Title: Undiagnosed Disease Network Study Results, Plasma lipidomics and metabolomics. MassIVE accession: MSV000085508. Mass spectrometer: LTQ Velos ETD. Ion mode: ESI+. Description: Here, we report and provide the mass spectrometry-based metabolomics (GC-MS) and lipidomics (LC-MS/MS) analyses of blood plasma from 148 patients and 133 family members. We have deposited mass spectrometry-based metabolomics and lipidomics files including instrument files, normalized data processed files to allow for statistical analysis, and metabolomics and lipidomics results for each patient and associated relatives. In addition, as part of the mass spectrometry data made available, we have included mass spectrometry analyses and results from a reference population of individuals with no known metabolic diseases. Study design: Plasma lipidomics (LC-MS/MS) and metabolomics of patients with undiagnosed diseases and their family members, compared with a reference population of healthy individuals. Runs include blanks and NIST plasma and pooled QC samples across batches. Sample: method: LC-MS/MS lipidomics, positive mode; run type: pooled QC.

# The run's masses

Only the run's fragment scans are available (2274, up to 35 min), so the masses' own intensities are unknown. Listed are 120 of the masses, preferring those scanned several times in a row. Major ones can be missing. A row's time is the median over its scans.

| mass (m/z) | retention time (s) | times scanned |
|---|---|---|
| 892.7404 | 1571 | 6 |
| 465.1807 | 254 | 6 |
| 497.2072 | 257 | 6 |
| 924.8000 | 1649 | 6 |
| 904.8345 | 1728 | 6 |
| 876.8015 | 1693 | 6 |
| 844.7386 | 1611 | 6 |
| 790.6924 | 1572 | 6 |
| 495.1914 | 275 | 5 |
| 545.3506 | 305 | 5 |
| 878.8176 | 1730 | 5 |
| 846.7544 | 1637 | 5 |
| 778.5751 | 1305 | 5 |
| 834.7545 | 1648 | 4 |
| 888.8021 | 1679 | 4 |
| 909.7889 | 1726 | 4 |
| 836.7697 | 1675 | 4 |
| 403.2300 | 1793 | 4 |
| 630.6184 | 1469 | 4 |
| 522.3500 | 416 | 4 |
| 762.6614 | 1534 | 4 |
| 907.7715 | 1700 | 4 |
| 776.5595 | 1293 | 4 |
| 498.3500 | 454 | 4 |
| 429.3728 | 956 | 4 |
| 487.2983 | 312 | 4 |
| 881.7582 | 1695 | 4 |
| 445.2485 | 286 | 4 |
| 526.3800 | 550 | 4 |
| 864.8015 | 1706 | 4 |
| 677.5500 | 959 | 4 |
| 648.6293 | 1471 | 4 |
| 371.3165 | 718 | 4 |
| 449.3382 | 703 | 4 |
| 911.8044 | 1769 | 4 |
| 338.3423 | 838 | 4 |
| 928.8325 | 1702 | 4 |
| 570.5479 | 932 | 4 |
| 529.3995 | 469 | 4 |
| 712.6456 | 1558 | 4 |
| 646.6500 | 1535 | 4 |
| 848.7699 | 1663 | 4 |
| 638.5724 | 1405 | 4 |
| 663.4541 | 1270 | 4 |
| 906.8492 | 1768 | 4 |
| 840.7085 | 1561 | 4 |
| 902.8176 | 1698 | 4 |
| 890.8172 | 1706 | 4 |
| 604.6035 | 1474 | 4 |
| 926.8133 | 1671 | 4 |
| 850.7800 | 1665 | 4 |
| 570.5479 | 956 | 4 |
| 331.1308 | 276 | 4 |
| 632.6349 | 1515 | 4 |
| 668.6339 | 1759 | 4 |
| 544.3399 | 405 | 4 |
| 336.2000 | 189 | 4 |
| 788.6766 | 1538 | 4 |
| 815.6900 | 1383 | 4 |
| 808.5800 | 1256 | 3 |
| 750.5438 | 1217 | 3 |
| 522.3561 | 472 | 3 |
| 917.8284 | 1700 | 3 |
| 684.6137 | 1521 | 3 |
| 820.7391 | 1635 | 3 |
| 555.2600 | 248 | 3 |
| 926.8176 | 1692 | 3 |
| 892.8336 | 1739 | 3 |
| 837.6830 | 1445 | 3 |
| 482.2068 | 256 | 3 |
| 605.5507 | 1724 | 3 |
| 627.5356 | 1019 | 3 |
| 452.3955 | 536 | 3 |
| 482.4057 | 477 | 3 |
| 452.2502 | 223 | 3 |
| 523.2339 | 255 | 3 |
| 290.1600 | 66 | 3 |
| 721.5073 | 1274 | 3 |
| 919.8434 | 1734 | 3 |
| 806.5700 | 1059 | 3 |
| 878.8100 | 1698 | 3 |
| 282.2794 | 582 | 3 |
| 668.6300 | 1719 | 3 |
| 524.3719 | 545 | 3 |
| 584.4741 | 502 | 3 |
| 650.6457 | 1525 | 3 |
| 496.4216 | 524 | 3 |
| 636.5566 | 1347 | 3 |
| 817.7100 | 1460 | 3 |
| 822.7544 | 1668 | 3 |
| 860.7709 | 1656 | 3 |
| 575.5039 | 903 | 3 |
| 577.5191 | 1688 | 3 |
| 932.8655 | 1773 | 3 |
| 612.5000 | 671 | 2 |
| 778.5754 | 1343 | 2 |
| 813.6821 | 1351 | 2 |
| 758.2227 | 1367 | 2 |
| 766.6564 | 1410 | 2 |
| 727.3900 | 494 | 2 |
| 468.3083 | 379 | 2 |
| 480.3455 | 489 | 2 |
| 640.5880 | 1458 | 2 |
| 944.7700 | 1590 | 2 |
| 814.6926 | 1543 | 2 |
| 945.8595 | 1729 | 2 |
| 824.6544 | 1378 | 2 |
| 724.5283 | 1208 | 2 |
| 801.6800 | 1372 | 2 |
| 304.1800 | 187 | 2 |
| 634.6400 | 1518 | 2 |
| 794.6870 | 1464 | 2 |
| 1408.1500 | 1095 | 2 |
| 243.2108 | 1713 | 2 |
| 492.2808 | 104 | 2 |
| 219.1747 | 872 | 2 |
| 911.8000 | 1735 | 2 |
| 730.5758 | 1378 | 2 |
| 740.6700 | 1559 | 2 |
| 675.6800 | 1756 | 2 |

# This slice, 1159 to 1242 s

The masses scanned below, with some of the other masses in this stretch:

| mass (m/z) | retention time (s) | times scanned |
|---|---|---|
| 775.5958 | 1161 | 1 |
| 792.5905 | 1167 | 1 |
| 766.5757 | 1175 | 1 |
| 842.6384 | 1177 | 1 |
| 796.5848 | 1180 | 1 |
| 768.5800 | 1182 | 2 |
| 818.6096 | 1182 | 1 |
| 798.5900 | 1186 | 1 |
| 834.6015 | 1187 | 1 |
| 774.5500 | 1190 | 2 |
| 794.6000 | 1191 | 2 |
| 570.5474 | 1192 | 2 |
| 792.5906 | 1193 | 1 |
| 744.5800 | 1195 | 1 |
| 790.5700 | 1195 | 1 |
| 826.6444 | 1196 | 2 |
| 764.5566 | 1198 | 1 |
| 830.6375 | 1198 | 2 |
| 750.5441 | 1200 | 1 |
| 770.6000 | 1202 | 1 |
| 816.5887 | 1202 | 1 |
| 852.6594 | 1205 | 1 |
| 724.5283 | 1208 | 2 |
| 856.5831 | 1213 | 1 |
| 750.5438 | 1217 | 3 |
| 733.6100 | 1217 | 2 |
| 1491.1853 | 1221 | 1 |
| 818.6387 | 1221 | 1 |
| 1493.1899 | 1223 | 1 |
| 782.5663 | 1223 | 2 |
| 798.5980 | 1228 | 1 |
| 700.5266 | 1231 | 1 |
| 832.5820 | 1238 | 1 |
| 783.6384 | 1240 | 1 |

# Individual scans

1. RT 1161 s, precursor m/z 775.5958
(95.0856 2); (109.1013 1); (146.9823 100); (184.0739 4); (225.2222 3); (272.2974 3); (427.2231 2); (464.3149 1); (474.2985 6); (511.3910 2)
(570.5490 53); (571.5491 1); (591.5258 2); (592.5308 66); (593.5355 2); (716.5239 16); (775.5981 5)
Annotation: Tentative composition C42H84N2O8P+. This scan alone may not settle the call. (p = 0.80)

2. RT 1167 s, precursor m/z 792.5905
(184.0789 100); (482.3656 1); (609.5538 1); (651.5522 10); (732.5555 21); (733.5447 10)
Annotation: Tentative composition C46H83NO7P+. Some main peaks are unassigned, so the spectrum may be mixed.

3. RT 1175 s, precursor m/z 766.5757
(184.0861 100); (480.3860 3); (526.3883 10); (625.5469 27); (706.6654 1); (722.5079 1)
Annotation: Tentatively the lipid PC 36:3 (C44H82NO8P, [M+H-H2O]+). This scan alone may not settle the call. (p = 0.64)

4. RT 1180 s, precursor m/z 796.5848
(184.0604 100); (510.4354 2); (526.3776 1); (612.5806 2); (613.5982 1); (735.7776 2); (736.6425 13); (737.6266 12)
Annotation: Tentative composition C45H83NO8P+.

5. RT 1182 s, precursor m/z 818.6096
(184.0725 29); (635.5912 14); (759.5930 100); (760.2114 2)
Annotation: Likely formula C48H84NO7P ([M+H]+, ion C48H85NO7P+). This scan alone may not settle the call. (p = 0.71)

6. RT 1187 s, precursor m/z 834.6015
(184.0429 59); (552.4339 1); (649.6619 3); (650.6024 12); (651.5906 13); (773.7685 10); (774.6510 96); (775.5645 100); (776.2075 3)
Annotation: Fragment formulas: 775.5645 C46H80O7P+, 651.5906 C41H79O5+. Likely formula C48H84NO8P ([M+H]+, ion C48H85NO8P+).

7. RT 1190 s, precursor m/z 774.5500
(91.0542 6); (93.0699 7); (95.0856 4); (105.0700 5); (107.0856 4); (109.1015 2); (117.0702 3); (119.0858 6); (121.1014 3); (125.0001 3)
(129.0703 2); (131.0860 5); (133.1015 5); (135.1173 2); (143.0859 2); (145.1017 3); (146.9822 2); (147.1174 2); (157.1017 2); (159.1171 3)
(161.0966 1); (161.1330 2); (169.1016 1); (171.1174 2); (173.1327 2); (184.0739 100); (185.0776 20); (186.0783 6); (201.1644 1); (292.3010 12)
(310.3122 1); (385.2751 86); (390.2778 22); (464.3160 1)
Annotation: Low-mass fragments fit 131.0860 C10H11+, 119.0858 C9H11+, 93.0699 C7H9+, 91.0542 C7H7+.

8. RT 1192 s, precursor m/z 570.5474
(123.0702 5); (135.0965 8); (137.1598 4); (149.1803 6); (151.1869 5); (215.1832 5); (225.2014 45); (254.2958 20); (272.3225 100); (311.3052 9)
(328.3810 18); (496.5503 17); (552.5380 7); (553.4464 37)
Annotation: Tentative composition C35H72NO4+. This scan alone may not settle the call.

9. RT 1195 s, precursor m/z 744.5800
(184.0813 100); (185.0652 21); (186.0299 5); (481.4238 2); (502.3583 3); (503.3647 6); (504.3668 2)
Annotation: Tentative composition C42H81NO7P+. The selected precursor is its M+2 isotope peak.

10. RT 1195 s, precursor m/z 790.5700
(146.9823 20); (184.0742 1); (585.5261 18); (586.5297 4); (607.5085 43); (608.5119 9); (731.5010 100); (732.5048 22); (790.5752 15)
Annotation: Assigned ions: 731.5010 C41H73NaO7P+, 585.5261 C39H69O3+, 146.9823 C2H5NaO4P+. Likely formula C44H82NO7P ([M+Na]+, ion C44H82NNaO7P+). (p = 0.74) Class: Glycerophospholipids.

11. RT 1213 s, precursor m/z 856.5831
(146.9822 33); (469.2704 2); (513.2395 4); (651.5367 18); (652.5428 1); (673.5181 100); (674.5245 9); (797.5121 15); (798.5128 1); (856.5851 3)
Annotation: Tentatively the lipid PC 40:6 (C48H84NO8P, [M+Na]+). (p = 0.61)

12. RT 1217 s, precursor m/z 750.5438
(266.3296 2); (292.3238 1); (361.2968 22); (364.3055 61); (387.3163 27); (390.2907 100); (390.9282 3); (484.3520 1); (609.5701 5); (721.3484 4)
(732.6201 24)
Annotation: Tentatively the lipid PE 38:4 (C43H78NO8P, [M+H-H2O]+).

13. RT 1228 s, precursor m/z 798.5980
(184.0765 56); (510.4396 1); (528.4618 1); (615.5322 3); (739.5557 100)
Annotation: Tentative composition C45H85NO8P+. This scan alone may not settle the call.

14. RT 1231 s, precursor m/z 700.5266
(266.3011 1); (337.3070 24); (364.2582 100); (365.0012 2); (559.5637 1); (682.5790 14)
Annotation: Tentative composition C39H75NO7P+. This scan alone may not settle the call.

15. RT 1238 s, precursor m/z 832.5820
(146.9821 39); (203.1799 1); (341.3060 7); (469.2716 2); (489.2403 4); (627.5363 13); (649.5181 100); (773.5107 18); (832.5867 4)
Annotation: Fragments: 773.5107 C43H75NaO8P+, 146.9821 C2H5NaO4P+. Tentatively the lipid PC 38:4 (C46H84NO8P, [M+Na]+). (p = 0.50)

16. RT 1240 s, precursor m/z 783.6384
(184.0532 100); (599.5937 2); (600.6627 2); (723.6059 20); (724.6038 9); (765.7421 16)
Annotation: Probably SM 40:3;O2, C45H87N2O6P, as [M+H]+. This scan alone may not settle the call. (p = 0.79)

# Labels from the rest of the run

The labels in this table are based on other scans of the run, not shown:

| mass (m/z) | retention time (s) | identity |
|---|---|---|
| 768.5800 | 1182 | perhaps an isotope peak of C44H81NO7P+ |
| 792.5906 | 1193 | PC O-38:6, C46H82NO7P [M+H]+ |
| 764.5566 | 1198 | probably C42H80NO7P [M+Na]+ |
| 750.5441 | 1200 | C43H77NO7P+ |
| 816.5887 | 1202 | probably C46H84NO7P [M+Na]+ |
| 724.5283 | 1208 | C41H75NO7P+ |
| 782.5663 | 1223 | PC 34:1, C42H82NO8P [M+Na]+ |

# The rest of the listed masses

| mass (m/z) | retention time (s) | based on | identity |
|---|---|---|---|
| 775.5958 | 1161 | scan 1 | tentatively C42H84N2O8P+ |
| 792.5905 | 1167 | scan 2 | tentatively C46H83NO7P+ (the spectrum may be mixed) |
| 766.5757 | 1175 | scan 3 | tentatively PC 36:3, C44H82NO8P [M+H-H2O]+ |
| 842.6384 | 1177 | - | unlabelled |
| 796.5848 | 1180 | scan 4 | tentatively C45H83NO8P+ |
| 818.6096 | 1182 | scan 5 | probably C48H84NO7P [M+H]+ |
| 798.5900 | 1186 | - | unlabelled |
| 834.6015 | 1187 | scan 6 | probably C48H84NO8P [M+H]+ |
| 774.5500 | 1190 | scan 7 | unlabelled |
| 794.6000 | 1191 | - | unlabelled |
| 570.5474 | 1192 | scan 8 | tentatively C35H72NO4+ |
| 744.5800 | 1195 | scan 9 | perhaps an isotope peak of C42H81NO7P+ |
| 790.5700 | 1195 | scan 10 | probably C44H82NO7P [M+Na]+ |
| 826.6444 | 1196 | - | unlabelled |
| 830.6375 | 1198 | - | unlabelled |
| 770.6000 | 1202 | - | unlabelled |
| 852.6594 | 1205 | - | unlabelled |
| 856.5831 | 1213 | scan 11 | tentatively PC 40:6, C48H84NO8P [M+Na]+ |
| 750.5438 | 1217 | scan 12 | tentatively PE 38:4, C43H78NO8P [M+H-H2O]+ |
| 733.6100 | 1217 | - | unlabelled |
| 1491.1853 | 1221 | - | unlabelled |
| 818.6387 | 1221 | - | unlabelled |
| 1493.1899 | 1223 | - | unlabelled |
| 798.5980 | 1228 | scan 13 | tentatively C45H85NO8P+ |
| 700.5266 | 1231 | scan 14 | tentatively C39H75NO7P+ |
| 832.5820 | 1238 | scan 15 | tentatively PC 38:4, C46H84NO8P [M+Na]+ |
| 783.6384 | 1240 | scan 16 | likely SM 40:3;O2, C45H87N2O6P [M+H]+ |